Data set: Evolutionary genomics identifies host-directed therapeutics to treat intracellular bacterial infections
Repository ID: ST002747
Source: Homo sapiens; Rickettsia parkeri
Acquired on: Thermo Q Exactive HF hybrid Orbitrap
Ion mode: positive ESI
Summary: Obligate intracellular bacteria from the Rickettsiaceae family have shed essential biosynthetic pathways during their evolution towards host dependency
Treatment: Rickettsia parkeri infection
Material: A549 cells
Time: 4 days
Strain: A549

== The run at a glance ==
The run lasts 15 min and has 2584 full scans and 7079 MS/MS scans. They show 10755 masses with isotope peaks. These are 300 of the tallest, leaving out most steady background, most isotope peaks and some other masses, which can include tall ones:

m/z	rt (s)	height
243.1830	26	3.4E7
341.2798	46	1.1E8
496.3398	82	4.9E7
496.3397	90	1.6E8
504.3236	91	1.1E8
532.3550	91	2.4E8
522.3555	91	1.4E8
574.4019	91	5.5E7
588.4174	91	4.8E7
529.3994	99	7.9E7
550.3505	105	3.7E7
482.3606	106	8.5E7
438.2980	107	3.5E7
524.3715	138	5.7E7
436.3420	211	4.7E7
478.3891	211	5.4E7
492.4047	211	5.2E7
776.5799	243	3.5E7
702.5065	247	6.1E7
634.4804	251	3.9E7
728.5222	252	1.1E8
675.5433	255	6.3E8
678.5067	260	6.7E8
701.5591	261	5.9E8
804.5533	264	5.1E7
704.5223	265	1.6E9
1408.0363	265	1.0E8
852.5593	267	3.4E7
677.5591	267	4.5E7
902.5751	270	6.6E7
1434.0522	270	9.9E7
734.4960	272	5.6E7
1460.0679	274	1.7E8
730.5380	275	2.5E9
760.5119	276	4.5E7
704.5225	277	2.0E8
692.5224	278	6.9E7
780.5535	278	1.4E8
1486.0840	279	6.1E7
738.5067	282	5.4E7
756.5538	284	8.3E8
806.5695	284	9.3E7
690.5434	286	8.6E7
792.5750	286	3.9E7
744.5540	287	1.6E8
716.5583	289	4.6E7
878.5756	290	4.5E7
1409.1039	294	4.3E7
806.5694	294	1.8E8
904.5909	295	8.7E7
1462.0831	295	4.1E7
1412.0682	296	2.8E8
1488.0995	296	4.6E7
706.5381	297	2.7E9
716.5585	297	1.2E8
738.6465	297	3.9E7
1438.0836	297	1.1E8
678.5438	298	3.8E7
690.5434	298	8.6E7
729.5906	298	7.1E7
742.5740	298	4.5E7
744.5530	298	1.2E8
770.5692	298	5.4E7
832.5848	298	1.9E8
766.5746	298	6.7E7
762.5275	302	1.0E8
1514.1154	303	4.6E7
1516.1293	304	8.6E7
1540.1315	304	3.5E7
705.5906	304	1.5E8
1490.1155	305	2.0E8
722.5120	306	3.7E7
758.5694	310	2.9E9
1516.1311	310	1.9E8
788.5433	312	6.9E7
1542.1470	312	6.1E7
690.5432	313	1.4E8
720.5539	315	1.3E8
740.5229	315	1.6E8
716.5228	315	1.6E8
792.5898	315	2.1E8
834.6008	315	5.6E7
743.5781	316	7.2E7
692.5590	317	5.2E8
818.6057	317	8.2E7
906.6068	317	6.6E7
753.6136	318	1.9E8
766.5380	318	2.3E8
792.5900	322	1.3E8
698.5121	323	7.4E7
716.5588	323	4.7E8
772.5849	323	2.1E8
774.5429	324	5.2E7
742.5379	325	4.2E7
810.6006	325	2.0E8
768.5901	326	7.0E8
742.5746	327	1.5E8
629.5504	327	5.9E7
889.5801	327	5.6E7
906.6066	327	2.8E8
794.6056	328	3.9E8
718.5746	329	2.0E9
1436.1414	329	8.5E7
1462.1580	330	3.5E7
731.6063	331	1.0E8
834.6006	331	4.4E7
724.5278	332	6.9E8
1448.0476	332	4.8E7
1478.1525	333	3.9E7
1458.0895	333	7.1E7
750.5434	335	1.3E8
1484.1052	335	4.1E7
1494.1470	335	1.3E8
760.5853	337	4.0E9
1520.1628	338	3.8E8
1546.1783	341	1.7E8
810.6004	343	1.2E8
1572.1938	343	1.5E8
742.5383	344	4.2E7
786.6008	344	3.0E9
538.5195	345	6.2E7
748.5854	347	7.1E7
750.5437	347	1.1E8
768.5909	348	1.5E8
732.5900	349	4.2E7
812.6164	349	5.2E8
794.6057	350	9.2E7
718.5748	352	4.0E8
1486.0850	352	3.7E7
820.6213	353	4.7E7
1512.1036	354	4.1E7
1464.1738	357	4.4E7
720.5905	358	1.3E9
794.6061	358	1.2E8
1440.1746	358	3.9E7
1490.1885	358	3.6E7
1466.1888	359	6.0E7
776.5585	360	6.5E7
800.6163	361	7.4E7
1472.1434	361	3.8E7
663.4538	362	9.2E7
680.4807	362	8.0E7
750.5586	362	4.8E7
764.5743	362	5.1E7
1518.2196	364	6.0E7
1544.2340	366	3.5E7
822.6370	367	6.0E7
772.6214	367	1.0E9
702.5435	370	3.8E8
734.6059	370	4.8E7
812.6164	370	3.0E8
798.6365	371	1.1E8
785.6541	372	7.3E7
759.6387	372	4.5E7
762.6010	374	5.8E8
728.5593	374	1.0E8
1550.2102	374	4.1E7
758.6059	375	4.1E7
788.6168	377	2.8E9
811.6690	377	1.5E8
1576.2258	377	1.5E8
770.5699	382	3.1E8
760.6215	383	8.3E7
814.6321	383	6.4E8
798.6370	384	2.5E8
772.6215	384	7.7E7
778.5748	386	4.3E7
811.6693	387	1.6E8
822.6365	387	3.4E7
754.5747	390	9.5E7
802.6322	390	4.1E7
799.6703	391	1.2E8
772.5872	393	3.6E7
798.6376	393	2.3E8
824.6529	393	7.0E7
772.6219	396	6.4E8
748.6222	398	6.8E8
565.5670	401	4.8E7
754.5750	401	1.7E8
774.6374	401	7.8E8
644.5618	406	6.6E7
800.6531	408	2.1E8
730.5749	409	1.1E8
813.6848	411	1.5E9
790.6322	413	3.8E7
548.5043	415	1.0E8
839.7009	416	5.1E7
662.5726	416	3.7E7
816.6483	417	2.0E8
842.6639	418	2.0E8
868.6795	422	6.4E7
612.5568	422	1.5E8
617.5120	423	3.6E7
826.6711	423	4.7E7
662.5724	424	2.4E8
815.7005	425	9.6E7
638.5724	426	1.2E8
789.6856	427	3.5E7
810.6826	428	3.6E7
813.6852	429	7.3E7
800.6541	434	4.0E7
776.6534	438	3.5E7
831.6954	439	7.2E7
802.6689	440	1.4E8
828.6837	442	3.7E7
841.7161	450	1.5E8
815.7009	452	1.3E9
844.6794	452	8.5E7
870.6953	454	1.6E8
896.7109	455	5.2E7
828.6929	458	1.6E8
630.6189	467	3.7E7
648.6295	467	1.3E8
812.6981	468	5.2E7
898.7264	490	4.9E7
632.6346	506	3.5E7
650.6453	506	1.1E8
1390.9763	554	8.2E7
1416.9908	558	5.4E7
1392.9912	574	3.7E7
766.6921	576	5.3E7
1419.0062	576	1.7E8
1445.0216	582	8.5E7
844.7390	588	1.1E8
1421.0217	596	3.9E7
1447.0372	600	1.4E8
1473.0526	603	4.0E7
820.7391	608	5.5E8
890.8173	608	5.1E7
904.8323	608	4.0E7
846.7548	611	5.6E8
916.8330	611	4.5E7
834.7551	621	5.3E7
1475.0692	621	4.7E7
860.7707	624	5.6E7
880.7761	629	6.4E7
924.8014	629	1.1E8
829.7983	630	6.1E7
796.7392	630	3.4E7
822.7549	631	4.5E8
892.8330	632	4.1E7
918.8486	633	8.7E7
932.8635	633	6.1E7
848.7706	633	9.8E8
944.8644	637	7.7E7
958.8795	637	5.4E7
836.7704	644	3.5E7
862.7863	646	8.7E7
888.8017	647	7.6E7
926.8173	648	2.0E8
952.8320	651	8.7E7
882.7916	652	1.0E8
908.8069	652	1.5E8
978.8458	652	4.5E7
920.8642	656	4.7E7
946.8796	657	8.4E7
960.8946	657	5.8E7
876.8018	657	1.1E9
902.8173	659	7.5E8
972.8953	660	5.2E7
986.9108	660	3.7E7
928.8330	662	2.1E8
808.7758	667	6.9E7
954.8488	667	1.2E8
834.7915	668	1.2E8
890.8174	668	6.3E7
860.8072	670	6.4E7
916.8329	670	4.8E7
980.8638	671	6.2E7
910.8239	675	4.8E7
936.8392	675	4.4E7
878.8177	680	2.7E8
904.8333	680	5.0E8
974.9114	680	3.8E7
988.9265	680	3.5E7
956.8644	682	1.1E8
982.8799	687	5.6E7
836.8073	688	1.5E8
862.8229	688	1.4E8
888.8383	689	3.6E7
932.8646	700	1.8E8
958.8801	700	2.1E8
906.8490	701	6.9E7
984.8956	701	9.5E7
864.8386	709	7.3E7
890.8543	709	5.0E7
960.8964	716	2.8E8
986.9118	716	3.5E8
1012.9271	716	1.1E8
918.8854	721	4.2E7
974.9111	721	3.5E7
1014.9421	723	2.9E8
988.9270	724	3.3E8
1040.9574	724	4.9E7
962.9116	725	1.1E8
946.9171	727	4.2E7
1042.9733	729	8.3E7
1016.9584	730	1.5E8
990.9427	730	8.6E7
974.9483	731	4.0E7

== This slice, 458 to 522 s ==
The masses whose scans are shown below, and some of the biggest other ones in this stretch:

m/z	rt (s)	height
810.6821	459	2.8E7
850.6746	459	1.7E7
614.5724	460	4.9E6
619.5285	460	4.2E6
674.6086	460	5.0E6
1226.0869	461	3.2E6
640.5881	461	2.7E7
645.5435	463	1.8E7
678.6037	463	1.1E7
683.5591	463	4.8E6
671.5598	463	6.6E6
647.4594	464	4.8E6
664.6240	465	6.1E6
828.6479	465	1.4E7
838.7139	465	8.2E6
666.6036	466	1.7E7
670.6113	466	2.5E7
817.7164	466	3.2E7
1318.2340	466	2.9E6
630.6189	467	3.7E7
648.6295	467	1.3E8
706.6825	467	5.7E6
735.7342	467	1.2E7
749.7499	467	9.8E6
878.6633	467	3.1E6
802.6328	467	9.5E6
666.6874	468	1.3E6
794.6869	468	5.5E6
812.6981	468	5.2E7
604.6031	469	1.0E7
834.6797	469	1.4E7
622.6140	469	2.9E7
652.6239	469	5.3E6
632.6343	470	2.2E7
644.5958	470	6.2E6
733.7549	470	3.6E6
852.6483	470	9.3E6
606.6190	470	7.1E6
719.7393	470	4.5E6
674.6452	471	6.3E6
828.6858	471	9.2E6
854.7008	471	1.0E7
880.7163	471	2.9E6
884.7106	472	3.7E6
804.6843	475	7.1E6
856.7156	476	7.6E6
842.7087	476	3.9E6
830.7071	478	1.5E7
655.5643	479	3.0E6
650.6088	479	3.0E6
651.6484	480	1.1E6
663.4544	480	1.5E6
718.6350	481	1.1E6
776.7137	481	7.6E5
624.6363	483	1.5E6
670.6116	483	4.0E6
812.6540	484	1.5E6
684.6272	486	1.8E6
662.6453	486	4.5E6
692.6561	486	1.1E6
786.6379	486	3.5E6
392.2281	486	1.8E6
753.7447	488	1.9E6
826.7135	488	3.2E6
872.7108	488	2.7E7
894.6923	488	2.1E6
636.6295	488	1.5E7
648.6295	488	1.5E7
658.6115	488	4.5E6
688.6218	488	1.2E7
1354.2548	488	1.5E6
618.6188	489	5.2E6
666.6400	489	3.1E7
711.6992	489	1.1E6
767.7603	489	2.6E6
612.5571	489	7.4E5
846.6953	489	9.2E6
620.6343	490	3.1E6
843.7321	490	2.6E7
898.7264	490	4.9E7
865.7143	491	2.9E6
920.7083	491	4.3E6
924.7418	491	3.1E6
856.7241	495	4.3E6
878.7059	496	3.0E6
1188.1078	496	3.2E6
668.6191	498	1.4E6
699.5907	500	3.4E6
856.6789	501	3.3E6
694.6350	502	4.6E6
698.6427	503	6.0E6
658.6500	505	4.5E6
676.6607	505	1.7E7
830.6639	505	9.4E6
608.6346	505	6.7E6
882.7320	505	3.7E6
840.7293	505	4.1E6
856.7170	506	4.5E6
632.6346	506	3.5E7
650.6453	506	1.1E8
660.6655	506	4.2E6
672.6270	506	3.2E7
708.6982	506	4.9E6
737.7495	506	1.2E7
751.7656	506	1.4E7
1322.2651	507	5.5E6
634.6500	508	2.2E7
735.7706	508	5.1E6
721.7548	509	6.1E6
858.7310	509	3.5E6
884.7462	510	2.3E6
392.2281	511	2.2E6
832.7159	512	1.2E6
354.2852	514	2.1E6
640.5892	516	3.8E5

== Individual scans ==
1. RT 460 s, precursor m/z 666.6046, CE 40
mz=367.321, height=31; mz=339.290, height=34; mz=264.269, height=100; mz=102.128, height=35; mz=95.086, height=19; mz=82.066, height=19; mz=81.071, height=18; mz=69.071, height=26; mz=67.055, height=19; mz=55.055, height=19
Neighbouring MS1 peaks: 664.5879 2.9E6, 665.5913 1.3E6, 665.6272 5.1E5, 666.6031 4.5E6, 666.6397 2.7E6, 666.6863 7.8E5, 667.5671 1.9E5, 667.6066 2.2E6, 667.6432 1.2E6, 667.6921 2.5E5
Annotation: Ion formula probably C41H80NO5+.

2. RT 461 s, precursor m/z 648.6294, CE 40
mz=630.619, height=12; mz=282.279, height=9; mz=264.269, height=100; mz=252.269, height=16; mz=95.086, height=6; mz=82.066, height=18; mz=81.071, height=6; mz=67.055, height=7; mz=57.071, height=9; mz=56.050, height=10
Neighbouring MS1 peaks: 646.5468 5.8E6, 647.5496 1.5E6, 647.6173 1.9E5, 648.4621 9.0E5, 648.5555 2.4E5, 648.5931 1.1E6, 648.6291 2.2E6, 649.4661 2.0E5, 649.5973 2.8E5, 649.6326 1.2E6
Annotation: The ion is C42H82NO3+. The spectrum may be mixed.

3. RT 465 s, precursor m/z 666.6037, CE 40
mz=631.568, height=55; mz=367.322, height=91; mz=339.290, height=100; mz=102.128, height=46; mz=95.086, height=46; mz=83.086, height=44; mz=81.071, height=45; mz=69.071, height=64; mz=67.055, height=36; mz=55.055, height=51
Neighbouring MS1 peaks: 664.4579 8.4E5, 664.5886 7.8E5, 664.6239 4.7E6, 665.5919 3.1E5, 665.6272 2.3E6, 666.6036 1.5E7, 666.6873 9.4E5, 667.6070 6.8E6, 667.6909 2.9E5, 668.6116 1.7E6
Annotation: The ion is C41H80NO5+. Class: Glycerolipids.
Peaks:
  m/z 55.055 C4H7+
  m/z 67.055 C5H7+
  m/z 69.071 C5H9+
  m/z 81.071 C6H9+
  m/z 83.086 C6H11+
  m/z 95.086 C7H11+
  m/z 631.568 C41H75O4+ (H2O + NH3 lost)

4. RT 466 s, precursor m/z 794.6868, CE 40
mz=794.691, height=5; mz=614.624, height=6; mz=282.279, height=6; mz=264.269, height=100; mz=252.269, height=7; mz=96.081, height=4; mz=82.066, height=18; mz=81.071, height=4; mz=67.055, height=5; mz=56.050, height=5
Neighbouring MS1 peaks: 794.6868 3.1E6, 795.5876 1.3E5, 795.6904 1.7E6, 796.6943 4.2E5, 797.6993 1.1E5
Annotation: The ion is C48H92NO7+.

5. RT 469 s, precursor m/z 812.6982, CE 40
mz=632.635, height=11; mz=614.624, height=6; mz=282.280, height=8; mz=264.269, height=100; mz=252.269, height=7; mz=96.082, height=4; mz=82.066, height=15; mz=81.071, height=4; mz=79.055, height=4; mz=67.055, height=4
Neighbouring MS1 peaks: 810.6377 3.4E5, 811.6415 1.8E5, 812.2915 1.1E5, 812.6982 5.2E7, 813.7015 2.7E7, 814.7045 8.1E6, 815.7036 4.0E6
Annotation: [M+H]+ of HexCer 18:1;O2/24:0, C48H93NO8 (rule-based lipid annotation).
Peaks:
  m/z 82.066 C5H8N+

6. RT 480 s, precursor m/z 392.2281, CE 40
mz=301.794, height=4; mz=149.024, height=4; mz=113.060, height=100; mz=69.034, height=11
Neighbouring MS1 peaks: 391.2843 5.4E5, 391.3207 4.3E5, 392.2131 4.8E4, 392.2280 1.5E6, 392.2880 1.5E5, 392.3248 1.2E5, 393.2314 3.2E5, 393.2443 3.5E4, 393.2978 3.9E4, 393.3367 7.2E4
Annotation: [M+NH4]+ of C18H30O8; best candidate, uncertain: C=C(C)C(=O)OCCOCCOCCOCCOCCOC(=O)C(=C)C.
Peaks:
  m/z 69.034 C4H5O+
  m/z 113.060 C6H9O2+
  m/z 149.024 C8H5O3+
Ranked candidates for C18H30O8 [M+NH4]+:
  C=C(C)C(=O)OCCOCCOCCOCCOCCOC(=O)C(=C)C: 0.68
  not listed: 0.32

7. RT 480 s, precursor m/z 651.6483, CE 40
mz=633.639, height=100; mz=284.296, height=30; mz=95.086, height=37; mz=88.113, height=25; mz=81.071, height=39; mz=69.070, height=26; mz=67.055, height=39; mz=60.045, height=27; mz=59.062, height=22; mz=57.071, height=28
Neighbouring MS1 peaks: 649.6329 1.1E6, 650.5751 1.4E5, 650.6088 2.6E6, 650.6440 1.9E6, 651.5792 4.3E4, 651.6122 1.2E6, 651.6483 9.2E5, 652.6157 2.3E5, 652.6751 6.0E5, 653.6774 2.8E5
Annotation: Ion formula probably C42H84NO3+. The selected precursor is its M+1 isotope peak. The spectrum may be mixed.

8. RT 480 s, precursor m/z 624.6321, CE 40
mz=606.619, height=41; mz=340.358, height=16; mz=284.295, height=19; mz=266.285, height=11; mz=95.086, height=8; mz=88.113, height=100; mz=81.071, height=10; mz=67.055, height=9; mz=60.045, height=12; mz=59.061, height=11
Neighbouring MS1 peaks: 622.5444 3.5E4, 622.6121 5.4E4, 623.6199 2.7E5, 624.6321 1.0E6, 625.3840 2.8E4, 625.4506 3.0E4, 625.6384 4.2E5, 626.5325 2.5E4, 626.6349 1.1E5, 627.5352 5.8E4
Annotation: By mass alone: 95.086 C7H11+, 88.113 C5H14N+.

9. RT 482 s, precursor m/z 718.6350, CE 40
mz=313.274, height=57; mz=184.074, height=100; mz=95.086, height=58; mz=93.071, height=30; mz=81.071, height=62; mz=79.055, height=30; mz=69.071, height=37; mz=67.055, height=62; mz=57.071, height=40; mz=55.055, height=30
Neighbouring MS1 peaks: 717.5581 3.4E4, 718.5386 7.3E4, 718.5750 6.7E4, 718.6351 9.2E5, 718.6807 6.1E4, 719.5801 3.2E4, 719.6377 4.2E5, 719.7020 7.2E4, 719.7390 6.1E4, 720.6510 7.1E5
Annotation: By mass alone: 95.086 C7H11+, 93.071 C7H9+, 81.071 C6H9+, 79.055 C6H7+, 69.071 C5H9+, 67.055 C5H7+.

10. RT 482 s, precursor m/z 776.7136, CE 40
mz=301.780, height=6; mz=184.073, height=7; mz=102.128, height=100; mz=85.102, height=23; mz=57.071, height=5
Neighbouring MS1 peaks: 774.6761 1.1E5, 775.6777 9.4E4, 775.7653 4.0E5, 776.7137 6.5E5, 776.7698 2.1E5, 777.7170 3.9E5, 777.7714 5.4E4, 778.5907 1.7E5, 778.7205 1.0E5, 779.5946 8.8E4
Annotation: By mass alone: 102.128 C6H16N+, 85.102 C6H13+.

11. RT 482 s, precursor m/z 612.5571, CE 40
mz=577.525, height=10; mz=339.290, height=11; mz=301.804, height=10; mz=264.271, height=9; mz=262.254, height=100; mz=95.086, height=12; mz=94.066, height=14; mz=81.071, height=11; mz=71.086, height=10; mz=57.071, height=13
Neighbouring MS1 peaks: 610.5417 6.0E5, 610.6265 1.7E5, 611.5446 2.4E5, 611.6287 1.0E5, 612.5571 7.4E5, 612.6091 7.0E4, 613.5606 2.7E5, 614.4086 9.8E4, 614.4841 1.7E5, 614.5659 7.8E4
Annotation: Ion formula probably C37H74NO5+.
Peaks:
  m/z 57.071 C4H9+
  m/z 71.086 C5H11+
  m/z 81.071 C6H9+
  m/z 95.086 C7H11+
  m/z 262.254 C18H32N+
  m/z 264.271 C18H34N+

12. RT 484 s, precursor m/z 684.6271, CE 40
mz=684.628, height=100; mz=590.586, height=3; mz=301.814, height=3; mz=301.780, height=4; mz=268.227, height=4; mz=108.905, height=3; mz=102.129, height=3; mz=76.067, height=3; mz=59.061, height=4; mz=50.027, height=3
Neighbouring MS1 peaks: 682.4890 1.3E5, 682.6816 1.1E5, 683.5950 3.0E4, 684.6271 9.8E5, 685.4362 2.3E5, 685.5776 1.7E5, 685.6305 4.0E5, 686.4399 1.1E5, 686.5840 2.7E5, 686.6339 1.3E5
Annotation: The ion is C43H83NNaO3+. This ion alone may not settle the call.

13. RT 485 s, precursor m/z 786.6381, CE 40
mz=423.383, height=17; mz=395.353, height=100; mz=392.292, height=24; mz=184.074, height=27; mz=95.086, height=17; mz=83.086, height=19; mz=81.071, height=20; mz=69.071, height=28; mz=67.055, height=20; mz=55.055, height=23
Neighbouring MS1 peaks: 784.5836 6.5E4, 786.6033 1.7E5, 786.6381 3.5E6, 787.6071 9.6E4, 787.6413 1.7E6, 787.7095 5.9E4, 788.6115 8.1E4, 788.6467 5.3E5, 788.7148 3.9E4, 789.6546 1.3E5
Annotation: The ion is C45H89NO7P+. Class: Glycerophospholipids.
Peaks:
  m/z 55.055 C4H7+
  m/z 67.055 C5H7+
  m/z 69.071 C5H9+
  m/z 81.071 C6H9+
  m/z 83.086 C6H11+
  m/z 95.086 C7H11+
  m/z 184.074 C5H15NO4P+

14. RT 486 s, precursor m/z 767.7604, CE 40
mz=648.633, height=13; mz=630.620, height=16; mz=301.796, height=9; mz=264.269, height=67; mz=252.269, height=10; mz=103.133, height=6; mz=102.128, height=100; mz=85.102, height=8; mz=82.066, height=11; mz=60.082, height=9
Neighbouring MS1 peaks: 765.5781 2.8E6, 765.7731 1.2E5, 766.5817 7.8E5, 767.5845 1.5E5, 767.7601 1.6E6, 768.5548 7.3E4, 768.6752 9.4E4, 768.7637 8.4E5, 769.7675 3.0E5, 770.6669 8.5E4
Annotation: By mass alone: 102.128 C6H16N+, 85.102 C6H13+, 82.066 C5H8N+, 60.082 C3H10N+.

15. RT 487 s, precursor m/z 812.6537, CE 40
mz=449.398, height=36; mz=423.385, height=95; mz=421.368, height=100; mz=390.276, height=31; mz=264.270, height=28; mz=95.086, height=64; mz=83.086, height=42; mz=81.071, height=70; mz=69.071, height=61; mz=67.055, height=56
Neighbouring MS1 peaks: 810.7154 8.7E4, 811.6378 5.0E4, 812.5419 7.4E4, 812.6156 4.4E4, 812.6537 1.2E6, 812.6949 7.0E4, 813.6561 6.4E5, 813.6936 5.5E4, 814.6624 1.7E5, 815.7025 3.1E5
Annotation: Ion formula probably C47H91NO7P+.
Peaks:
  m/z 67.055 C5H7+
  m/z 69.071 C5H9+
  m/z 81.071 C6H9+
  m/z 83.086 C6H11+
  m/z 95.086 C7H11+
  m/z 264.270 C18H34N+
  m/z 423.385 C27H51O3+

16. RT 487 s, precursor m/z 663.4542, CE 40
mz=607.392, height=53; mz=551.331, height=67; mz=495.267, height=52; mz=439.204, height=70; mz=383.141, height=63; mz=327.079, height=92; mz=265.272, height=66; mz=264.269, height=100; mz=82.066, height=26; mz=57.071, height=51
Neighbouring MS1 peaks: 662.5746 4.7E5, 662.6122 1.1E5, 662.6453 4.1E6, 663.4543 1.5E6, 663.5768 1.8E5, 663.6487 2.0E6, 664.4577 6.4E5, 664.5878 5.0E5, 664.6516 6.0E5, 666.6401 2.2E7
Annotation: By mass alone: 82.066 C5H8N+. The spectrum may be mixed.

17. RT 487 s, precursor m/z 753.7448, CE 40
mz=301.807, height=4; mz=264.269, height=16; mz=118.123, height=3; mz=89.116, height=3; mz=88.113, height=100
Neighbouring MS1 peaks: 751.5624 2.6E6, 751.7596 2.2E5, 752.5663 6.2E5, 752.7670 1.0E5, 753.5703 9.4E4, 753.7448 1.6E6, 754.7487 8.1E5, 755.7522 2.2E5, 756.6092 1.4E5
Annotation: Ranked ion formulas (unconfirmed): C47H97N2O4+, score 0.66. Under C47H97N2O4+: peaks explained: 264.269 C18H34N+, 88.113 C5H14N+.

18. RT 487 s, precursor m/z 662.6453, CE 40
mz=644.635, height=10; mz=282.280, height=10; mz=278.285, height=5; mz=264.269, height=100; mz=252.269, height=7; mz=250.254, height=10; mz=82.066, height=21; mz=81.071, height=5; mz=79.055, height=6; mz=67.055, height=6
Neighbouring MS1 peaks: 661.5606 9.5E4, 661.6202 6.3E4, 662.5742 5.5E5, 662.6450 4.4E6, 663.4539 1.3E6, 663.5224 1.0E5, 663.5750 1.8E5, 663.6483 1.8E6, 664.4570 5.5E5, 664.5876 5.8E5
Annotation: Fragments are those of a ceramide. Mass fits Cer 18:1;O2/25:1, C43H83NO3, as [M+H]+.
Peaks:
  m/z 67.055 C5H7+
  m/z 79.055 C6H7+
  m/z 81.071 C6H9+
  m/z 82.066 C5H8N+
  m/z 250.254 C17H32N+
  m/z 278.285 C19H36N+

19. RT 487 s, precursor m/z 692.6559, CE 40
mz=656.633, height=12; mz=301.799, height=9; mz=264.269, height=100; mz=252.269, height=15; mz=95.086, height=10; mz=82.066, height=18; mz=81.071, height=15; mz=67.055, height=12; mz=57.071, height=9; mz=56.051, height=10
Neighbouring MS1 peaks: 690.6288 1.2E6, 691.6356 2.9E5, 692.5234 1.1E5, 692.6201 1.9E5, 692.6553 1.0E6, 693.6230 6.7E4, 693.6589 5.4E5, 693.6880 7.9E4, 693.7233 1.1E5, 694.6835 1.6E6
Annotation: Ion formula probably C44H86NO4+.

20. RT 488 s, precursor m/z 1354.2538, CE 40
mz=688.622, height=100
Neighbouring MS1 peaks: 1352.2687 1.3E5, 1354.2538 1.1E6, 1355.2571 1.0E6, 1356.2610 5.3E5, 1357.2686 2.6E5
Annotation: Ion formula probably C84H166N2NaO8+. This ion alone may not settle the call. Some main peaks are unassigned, so the spectrum may be mixed.

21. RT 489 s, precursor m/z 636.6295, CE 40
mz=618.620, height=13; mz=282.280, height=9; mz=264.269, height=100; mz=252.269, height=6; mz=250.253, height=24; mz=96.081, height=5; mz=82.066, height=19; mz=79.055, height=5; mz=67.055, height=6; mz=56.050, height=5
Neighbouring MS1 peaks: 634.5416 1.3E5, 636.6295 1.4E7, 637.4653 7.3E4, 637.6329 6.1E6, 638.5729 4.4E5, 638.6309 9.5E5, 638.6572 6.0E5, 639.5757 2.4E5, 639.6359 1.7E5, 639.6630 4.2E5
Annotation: Cer 18:1;O2/23:0, C41H81NO3, [M+H]+; ceramide by its class-specific fragments.
Peaks:
  m/z 56.050 C3H6N+
  m/z 67.055 C5H7+
  m/z 79.055 C6H7+
  m/z 82.066 C5H8N+
  m/z 96.081 C6H10N+

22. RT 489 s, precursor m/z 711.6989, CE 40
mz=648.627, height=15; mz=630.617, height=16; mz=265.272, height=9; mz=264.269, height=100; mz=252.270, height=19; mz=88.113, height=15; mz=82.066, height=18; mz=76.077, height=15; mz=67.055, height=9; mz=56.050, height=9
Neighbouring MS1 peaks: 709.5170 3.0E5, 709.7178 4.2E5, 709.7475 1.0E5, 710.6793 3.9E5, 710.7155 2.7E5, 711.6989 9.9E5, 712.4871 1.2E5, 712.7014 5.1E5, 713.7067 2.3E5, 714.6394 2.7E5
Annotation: By mass alone: 82.066 C5H8N+.

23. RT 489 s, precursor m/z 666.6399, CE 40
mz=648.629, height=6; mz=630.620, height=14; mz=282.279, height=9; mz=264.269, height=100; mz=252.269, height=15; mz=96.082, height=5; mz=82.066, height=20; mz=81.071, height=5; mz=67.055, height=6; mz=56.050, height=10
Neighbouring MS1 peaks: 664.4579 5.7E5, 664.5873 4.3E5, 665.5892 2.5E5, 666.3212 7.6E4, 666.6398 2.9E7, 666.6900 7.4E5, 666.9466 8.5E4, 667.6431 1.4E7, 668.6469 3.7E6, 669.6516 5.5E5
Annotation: The ion is C42H84NO4+.

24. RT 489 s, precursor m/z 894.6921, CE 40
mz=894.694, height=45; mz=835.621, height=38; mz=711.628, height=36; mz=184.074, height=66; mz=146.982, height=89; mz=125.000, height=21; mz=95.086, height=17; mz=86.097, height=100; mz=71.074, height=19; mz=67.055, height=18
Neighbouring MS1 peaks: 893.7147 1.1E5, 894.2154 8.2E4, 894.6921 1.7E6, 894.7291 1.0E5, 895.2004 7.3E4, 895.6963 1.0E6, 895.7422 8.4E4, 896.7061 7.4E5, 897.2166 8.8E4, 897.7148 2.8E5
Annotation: C50H98NNaO8P+; most likely C50H98NO8P as [M+Na]+. No structure assigned. Class: Glycerophospholipids.
Peaks:
  m/z 67.055 C5H7+
  m/z 86.097 C5H12N+
  m/z 95.086 C7H11+
  m/z 146.982 C2H5NaO4P+
  m/z 894.694 C50H98NNaO8P+ precursor

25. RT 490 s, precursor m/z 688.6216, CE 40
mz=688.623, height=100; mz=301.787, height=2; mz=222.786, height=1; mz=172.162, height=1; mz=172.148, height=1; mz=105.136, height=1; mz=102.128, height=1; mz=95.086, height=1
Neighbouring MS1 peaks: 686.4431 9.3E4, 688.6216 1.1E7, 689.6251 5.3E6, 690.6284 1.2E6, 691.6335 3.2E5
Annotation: Elutes with scan 23, and together they fit one molecule, C42H83NO4, as [M+H]+ there and [M+Na]+ here. That would make the ion C42H83NNaO4+.

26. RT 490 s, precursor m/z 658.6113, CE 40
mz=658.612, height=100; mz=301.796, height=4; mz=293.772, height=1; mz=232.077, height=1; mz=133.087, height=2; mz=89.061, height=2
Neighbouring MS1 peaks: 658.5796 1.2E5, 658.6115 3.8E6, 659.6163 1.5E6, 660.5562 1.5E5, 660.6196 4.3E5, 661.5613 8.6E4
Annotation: Appears at about the same time as scan 21, and together they fit one molecule, C41H81NO3, as [M+H]+ there and [M+Na]+ here. The ion is then C41H81NNaO3+.

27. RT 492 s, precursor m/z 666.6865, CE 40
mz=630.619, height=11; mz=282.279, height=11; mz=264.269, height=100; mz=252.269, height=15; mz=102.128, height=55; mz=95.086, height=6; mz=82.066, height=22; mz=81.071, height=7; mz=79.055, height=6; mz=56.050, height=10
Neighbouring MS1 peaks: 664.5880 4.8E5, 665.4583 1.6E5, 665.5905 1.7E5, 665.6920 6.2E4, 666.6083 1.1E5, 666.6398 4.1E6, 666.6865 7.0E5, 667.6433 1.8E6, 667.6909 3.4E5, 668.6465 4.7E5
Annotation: By mass alone: 102.128 C6H16N+, 95.086 C7H11+, 82.066 C5H8N+, 81.071 C6H9+, 79.055 C6H7+. The spectrum may be mixed.

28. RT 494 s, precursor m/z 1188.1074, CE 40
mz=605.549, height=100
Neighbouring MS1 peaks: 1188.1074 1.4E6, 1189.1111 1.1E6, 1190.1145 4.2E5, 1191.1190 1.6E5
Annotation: Ion formula probably C74H148NaO8+. This ion alone may not settle the call. Some main peaks are unassigned, so the spectrum may be mixed.

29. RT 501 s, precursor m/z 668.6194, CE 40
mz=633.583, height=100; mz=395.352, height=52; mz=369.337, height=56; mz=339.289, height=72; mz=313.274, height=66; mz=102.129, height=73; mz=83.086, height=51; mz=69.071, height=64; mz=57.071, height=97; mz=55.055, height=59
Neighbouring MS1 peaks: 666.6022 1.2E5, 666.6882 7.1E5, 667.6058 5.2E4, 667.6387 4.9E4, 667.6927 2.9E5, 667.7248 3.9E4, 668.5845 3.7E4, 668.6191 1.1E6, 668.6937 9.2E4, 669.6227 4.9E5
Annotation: The ion is C41H82NO5+. Class: Glycerolipids.
Peaks:
  m/z 55.055 C4H7+
  m/z 57.071 C4H9+
  m/z 69.071 C5H9+
  m/z 83.086 C6H11+

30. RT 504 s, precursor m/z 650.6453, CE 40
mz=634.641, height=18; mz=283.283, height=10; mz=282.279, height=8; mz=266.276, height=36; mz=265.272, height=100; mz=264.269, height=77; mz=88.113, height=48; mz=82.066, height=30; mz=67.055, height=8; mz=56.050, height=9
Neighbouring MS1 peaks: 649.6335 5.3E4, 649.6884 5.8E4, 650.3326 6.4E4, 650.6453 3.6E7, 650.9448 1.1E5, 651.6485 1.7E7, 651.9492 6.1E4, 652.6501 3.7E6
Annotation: The fragments point to ceramide: Cer 18:1;O2/24:0, C42H83NO3, [M+H]+.
Peaks:
  m/z 56.050 C3H6N+
  m/z 67.055 C5H7+
  m/z 82.066 C5H8N+
  m/z 88.113 C5H14N+

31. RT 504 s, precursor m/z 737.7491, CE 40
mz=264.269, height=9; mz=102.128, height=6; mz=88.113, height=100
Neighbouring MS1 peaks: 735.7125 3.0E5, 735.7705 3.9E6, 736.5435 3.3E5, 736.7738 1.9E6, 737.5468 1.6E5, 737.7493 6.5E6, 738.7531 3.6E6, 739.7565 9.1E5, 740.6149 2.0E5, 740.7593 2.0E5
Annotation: Formula C47H96N2O3 ([M+H]+), rings plus double bonds: 1. No structure assigned.
Peaks:
  m/z 88.113 C5H14N+
  m/z 102.128 C6H16N+

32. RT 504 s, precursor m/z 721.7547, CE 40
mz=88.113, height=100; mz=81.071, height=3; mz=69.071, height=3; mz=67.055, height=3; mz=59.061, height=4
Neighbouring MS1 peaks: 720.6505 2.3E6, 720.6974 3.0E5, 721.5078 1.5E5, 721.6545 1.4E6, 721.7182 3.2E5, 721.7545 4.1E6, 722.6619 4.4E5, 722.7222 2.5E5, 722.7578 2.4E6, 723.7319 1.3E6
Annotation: The ion is best explained as C47H97N2O2+.
Peaks:
  m/z 59.061 C2H7N2+
  m/z 88.113 C5H14N+

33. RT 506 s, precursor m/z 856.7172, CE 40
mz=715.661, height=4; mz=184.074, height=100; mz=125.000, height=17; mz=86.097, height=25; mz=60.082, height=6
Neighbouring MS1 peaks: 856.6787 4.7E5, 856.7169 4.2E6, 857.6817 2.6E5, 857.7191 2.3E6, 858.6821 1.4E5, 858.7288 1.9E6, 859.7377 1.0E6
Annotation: Lipid: PC O-42:2 (C50H98NO7P, [M+H]+).
Peaks:
  m/z 60.082 C3H10N+
  m/z 86.097 C5H12N+
  m/z 125.000 C2H6O4P+
  m/z 184.074 C5H15NO4P+

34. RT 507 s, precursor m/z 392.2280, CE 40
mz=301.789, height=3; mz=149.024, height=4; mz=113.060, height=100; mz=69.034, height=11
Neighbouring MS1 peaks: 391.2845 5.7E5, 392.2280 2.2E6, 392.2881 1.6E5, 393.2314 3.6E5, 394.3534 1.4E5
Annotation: C18H34NO8+; most likely C18H30O8 as [M+NH4]+. No structure assigned.
Peaks:
  m/z 69.034 C4H5O+
  m/z 113.060 C6H9O2+
  m/z 149.024 C8H5O3+
Ranked candidates for C18H30O8 [M+NH4]+:
  C=C(C)C(=O)OCCOCCOCCOCCOCCOC(=O)C(=C)C: 0.53
  not listed: 0.47

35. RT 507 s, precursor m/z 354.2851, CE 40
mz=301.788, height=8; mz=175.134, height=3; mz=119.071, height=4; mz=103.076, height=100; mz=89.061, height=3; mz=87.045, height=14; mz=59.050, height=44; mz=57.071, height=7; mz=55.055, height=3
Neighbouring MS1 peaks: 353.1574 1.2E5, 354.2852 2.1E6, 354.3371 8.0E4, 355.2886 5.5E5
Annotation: C17H40NO6+; most likely C17H36O6 as [M+NH4]+. No structure assigned. Class: Organooxygen compounds.
Peaks:
  m/z 57.071 C4H9+
  m/z 59.050 C3H7O+
  m/z 87.045 C4H7O2+
  m/z 103.076 C5H11O2+
Ranked candidates for C17H36O6 [M+NH4]+:
  CCCCOCCOCCOCOCCOCCOCCCC: 0.38
  not listed: 0.62

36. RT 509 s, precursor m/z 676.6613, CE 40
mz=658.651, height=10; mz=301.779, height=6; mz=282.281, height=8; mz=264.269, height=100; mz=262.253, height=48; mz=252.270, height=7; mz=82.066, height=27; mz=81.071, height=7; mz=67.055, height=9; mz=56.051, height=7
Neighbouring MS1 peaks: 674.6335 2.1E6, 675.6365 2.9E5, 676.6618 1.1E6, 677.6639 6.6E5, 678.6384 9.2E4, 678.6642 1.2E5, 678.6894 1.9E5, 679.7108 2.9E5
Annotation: Level 3: Cer 44:2;O2 | C44H85NO3 | [M+H]+.
Peaks:
  m/z 56.051 C3H6N+
  m/z 67.055 C5H7+
  m/z 81.071 C6H9+
  m/z 82.066 C5H8N+
  m/z 252.270 C17H34N+
  m/z 282.281 C18H36NO+

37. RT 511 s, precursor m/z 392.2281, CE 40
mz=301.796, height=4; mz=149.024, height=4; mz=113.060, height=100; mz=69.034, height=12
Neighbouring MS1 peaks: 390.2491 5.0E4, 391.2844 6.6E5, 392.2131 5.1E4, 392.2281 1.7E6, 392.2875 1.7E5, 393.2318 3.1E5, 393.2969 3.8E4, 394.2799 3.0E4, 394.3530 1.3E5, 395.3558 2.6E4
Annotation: C18H34NO8+; most likely C18H30O8 as [M+NH4]+. No structure assigned.
Peaks:
  m/z 69.034 C4H5O+
  m/z 113.060 C6H9O2+
Ranked candidates for C18H30O8 [M+NH4]+:
  C=C(C)C(=O)OCCOCCOCCOCCOCCOC(=O)C(=C)C: 0.53
  not listed: 0.47

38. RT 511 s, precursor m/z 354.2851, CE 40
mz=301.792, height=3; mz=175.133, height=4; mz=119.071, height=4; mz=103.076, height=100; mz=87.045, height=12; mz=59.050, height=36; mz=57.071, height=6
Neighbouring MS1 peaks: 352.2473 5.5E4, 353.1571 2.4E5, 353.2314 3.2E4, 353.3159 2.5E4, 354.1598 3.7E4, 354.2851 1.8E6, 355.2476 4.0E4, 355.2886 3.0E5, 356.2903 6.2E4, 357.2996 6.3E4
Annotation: C17H40NO6+; most likely C17H36O6 as [M+NH4]+. No structure assigned. Class: Organooxygen compounds.
Peaks:
  m/z 57.071 C4H9+
  m/z 59.050 C3H7O+
  m/z 87.045 C4H7O2+
  m/z 103.076 C5H11O2+
  m/z 175.133 C9H19O3+
Ranked candidates for C17H36O6 [M+NH4]+:
  CCCCOCCOCCOCOCCOCCOCCCC: 0.38
  not listed: 0.62

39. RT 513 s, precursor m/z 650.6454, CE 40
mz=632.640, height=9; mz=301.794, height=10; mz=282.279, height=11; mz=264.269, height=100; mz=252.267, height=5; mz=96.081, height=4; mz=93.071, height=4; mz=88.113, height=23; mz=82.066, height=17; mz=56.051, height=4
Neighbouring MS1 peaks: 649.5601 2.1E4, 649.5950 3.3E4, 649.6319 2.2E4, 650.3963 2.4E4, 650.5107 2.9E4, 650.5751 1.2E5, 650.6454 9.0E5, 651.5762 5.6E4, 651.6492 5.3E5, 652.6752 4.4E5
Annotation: Fragments are those of a ceramide. Mass fits Cer 18:1;O2/24:0, C42H83NO3, as [M+H]+.
Peaks:
  m/z 56.051 C3H6N+
  m/z 82.066 C5H8N+
  m/z 88.113 C5H14N+
  m/z 93.071 C7H9+
  m/z 632.640 C42H82NO2+ (H2O lost)

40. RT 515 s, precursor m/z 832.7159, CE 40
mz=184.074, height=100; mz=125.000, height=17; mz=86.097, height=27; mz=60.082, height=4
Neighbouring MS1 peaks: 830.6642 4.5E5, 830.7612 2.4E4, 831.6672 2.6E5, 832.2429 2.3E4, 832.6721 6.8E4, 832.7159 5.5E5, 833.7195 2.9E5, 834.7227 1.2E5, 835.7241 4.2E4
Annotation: [M+H]+ of PC O-40:0, C48H98NO7P (rule-based lipid annotation).
Peaks:
  m/z 60.082 C3H10N+
  m/z 86.097 C5H12N+
  m/z 125.000 C2H6O4P+
  m/z 184.074 C5H15NO4P+

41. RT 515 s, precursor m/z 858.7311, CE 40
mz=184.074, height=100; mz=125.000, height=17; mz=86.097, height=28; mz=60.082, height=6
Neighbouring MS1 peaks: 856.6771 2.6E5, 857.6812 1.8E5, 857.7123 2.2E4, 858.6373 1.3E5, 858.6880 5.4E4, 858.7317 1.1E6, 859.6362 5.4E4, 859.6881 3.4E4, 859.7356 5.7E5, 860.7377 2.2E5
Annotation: Lipid: PC O-42:1 (C50H100NO7P, [M+H]+). Only the total of carbons and double bonds is known.
Peaks:
  m/z 60.082 C3H10N+
  m/z 86.097 C5H12N+
  m/z 125.000 C2H6O4P+
  m/z 184.074 C5H15NO4P+

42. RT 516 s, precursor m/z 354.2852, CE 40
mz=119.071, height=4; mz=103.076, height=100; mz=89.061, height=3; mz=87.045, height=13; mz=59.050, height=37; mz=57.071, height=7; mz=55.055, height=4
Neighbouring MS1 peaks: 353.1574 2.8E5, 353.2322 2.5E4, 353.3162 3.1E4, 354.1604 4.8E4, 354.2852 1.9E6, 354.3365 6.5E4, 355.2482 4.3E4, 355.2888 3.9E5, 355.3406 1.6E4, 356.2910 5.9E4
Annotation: C17H40NO6+; most likely C17H36O6 as [M+NH4]+. No structure assigned.
Peaks:
  m/z 57.071 C4H9+
  m/z 59.050 C3H7O+
  m/z 87.045 C4H7O2+
  m/z 103.076 C5H11O2+
Ranked candidates for C17H36O6 [M+NH4]+:
  CCCCOCCOCCOCOCCOCCOCCCC: 0.38
  not listed: 0.62

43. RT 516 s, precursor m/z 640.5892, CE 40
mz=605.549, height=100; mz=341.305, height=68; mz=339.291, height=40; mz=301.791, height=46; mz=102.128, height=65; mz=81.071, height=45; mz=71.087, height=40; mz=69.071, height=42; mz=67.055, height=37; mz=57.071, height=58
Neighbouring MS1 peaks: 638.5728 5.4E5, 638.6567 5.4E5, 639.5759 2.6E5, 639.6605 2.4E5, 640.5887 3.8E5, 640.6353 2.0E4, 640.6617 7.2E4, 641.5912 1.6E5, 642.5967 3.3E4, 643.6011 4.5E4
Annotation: The ion is C39H78NO5+. Class: Glycerolipids.
Peaks:
  m/z 57.071 C4H9+
  m/z 67.055 C5H7+
  m/z 69.071 C5H9+
  m/z 71.087 C5H11+
  m/z 81.071 C6H9+
  m/z 339.291 C21H39O3+

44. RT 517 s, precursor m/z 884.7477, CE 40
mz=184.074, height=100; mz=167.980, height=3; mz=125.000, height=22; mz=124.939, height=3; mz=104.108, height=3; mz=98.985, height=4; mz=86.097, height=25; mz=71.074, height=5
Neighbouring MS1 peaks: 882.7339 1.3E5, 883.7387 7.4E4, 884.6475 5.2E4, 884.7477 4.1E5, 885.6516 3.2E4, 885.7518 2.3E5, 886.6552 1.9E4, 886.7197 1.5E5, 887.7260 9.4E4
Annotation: ether phosphatidylcholine; PC O-44:2; C52H102NO7P; [M+H]+.
Peaks:
  m/z 86.097 C5H12N+
  m/z 98.985 H4O4P+
  m/z 125.000 C2H6O4P+
  m/z 184.074 C5H15NO4P+

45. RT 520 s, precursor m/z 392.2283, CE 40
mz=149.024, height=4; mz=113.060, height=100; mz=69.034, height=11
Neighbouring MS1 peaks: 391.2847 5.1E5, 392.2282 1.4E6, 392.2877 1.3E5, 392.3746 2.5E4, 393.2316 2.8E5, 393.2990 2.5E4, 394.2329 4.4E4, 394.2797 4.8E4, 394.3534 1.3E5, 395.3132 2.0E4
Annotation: C18H34NO8+; most likely C18H30O8 as [M+NH4]+. No structure assigned.
Peaks:
  m/z 69.034 C4H5O+
  m/z 113.060 C6H9O2+
  m/z 149.024 C8H5O3+
Ranked candidates for C18H30O8 [M+NH4]+:
  C=C(C)C(=O)OCCOCCOCCOCCOCCOC(=O)C(=C)C: 0.53
  not listed: 0.47

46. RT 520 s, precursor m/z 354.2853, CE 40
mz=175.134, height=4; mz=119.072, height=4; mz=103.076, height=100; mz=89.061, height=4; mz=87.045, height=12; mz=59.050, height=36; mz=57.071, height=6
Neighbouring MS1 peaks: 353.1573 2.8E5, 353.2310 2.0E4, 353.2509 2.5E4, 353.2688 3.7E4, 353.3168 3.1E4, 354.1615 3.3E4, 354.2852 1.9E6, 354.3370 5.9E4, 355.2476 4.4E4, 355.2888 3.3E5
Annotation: C17H40NO6+; most likely C17H36O6 as [M+NH4]+. No structure assigned. Class: Organooxygen compounds.
Peaks:
  m/z 57.071 C4H9+
  m/z 59.050 C3H7O+
  m/z 87.045 C4H7O2+
  m/z 103.076 C5H11O2+
  m/z 175.134 C9H19O3+
Ranked candidates for C17H36O6 [M+NH4]+:
  CCCCOCCOCCOCOCCOCCOCCCC: 0.38
  not listed: 0.62

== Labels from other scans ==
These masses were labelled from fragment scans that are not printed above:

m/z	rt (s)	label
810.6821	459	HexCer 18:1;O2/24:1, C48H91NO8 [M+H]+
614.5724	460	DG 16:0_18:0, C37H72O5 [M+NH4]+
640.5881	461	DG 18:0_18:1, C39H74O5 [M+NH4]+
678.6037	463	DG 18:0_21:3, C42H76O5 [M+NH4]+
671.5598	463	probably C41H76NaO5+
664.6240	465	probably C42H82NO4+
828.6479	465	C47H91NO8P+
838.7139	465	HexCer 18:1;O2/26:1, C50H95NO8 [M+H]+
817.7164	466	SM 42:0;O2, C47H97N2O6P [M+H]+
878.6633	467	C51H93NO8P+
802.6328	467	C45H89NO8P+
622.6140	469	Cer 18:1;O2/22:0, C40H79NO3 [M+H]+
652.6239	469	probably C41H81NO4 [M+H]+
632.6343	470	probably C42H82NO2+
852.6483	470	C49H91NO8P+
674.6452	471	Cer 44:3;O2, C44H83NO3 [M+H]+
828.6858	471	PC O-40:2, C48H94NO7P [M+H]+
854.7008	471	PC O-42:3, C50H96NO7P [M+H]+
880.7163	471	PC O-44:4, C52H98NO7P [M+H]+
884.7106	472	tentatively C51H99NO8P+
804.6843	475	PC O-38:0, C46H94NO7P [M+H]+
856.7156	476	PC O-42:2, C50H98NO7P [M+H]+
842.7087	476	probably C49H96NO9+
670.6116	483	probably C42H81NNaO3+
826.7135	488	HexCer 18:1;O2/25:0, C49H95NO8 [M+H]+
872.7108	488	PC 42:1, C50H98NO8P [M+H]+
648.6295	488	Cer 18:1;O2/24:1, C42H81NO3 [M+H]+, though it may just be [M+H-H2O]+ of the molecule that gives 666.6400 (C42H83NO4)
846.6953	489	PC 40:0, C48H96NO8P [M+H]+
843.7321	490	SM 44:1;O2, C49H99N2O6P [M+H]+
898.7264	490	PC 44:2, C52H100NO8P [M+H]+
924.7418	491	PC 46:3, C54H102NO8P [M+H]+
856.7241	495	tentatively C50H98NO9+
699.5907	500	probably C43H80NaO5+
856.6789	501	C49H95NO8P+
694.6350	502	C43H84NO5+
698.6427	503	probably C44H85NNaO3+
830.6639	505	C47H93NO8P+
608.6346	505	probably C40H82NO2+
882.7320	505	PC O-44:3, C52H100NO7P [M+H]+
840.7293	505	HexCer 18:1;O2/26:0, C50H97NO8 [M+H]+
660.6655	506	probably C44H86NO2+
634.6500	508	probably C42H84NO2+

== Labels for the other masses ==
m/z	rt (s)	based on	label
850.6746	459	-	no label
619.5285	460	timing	probably [M+Na]+ of the molecule that gives 614.5724 (DG 16:0_18:0)
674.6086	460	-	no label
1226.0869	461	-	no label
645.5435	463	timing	probably [M+Na]+ of the molecule that gives 640.5881 (DG 18:0_18:1)
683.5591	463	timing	probably [M+Na]+ of the molecule that gives 678.6037 (DG 18:0_21:3)
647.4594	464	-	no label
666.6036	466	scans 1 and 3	tentatively C41H80NO5+
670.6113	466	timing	probably [M+Na]+ of the molecule that gives 648.6295 (C42H81NO3)
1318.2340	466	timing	probably [2M+Na]+ of the molecule that gives 648.6295 (C42H81NO3)
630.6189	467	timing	probably [M+H-H2O]+ of the molecule that gives 648.6295 (C42H81NO3)
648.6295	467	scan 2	probably C42H82NO3+ (the spectrum may be mixed), which with 670.6113, 630.6189 and 1318.2340 fits [M+H]+ of C42H81NO3
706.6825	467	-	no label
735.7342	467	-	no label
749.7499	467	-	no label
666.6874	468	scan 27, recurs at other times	no label (perhaps background, or a peak's tail)
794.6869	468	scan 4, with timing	probably [M+H-H2O]+ of the molecule that gives 812.6981 (HexCer 18:1;O2/24:0)
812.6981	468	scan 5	HexCer 18:1;O2/24:0, C48H93NO8 [M+H]+
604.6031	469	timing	probably [M+H-H2O]+ of the molecule that gives 622.6140 (Cer 18:1;O2/22:0)
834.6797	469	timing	probably [M+Na]+ of the molecule that gives 812.6981 (HexCer 18:1;O2/24:0)
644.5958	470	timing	probably [M+Na]+ of the molecule that gives 622.6140 (Cer 18:1;O2/22:0)
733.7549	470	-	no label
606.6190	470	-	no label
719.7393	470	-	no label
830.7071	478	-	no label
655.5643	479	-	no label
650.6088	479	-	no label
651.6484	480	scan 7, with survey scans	probably an isotope peak of 650.6407
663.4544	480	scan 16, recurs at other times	no label (perhaps background, or a peak's tail)
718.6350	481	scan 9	no label
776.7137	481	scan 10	no label
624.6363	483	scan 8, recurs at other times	no label (perhaps background, or a peak's tail)
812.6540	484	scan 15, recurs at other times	tentatively C47H91NO7P+ (perhaps background, or a peak's tail)
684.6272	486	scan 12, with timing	probably [M+Na]+ of the molecule that gives 662.6453 (Cer 18:1;O2/25:1)
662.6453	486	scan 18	Cer 18:1;O2/25:1, C43H83NO3 [M+H]+
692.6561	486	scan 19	tentatively C44H86NO4+
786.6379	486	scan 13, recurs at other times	C45H89NO7P+ (perhaps background, or a peak's tail)
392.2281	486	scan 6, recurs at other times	tentatively C=C(C)C(=O)OCCOCCOCCOCCOCCOC(=O)C(=C)C, C18H30O8 [M+NH4]+, usually a lab contaminant (perhaps background, or a peak's tail)
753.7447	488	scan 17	no label
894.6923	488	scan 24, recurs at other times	probably C50H98NO8P [M+Na]+ (perhaps background, or a peak's tail)
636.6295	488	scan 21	Cer 18:1;O2/23:0, C41H81NO3 [M+H]+
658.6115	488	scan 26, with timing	probably [M+Na]+ of the molecule that gives 636.6295 (Cer 18:1;O2/23:0)
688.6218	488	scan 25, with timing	probably [M+Na]+ of the molecule that gives 666.6400 (C42H83NO4)
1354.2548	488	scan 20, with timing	probably [2M+Na]+ of the molecule that gives 666.6400 (C42H83NO4)
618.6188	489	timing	probably [M+H-H2O]+ of the molecule that gives 636.6295 (Cer 18:1;O2/23:0)
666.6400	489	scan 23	probably C42H84NO4+, which with 688.6218 and 1354.2548 fits [M+H]+ of C42H83NO4
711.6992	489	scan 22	no label
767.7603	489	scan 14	no label
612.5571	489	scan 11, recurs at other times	tentatively C37H74NO5+ (perhaps background, or a peak's tail)
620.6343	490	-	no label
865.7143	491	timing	probably [M+Na]+ of the molecule that gives 843.7321 (SM 44:1;O2)
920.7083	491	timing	probably [M+Na]+ of the molecule that gives 898.7264 (PC 44:2)
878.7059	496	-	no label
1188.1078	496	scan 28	tentatively C74H148NaO8+ (the spectrum may be mixed)
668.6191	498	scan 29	C41H82NO5+
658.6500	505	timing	probably [M+H-H2O]+ of the molecule that gives 676.6607 (Cer 44:2;O2)
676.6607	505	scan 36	Cer 44:2;O2, C44H85NO3 [M+H]+
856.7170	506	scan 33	PC O-42:2, C50H98NO7P [M+H]+
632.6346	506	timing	probably [M+H-H2O]+ of the molecule that gives 650.6453 (Cer 18:1;O2/24:0)
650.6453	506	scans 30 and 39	Cer 18:1;O2/24:0, C42H83NO3 [M+H]+
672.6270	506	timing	probably [M+Na]+ of the molecule that gives 650.6453 (Cer 18:1;O2/24:0)
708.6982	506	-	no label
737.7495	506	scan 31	probably C47H96N2O3 [M+H]+
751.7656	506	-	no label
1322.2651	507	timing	probably [2M+Na]+ of the molecule that gives 650.6453 (Cer 18:1;O2/24:0)
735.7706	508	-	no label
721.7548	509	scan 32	C47H97N2O2+
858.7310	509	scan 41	PC O-42:1, C50H100NO7P [M+H]+
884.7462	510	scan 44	PC O-44:2, C52H102NO7P [M+H]+
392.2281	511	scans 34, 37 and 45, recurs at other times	probably C18H30O8 [M+NH4]+ (perhaps background, or a peak's tail)
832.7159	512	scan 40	PC O-40:0, C48H98NO7P [M+H]+
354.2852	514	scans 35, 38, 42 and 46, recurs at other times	probably C17H36O6 [M+NH4]+ (perhaps background, or a peak's tail)
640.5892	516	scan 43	C39H78NO5+

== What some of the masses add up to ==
- At 460 s, 2 masses probably come from one molecule, DG 16:0_18:0 (C37H72O5): 614.5724 [M+NH4]+ and 619.5285 [M+Na]+.
- At 461 s, 2 masses probably come from one molecule, DG 18:0_18:1 (C39H74O5): 640.5881 [M+NH4]+ and 645.5435 [M+Na]+.
- At 463 s, 2 masses probably come from one molecule, DG 18:0_21:3 (C42H76O5): 678.6037 [M+NH4]+ and 683.5591 [M+Na]+.
- At 467 s, 4 masses probably come from one molecule, C42H81NO3: 648.6295 [M+H]+, 670.6113 [M+Na]+, 630.6189 [M+H-H2O]+ and 1318.2340 [2M+Na]+.
- At 468 s, 3 masses probably come from one molecule, HexCer 18:1;O2/24:0 (C48H93NO8): 812.6981 [M+H]+, 834.6797 [M+Na]+ and 794.6869 [M+H-H2O]+.
- At 469 s, 3 masses probably come from one molecule, Cer 18:1;O2/22:0 (C40H79NO3): 622.6140 [M+H]+, 644.5958 [M+Na]+ and 604.6031 [M+H-H2O]+.
- At 486 s, 2 masses probably come from one molecule, Cer 18:1;O2/25:1 (C43H83NO3): 662.6453 [M+H]+ and 684.6272 [M+Na]+.
- At 488 s, 3 masses probably come from one molecule, Cer 18:1;O2/23:0 (C41H81NO3): 636.6295 [M+H]+, 658.6115 [M+Na]+ and 618.6188 [M+H-H2O]+.
- At 489 s, 3 masses probably come from one molecule, C42H83NO4: 666.6400 [M+H]+, 688.6218 [M+Na]+ and 1354.2548 [2M+Na]+.
- At 490 s, 2 masses probably come from one molecule, PC 44:2 (C52H100NO8P): 898.7264 [M+H]+ and 920.7083 [M+Na]+.
- At 490 s, 2 masses probably come from one molecule, SM 44:1;O2 (C49H99N2O6P): 843.7321 [M+H]+ and 865.7143 [M+Na]+.
- At 505 s, 2 masses probably come from one molecule, Cer 44:2;O2 (C44H85NO3): 676.6607 [M+H]+ and 658.6500 [M+H-H2O]+.
- At 506 s, 4 masses probably come from one molecule, Cer 18:1;O2/24:0 (C42H83NO3): 650.6453 [M+H]+, 672.6270 [M+Na]+, 632.6346 [M+H-H2O]+ and 1322.2651 [2M+Na]+.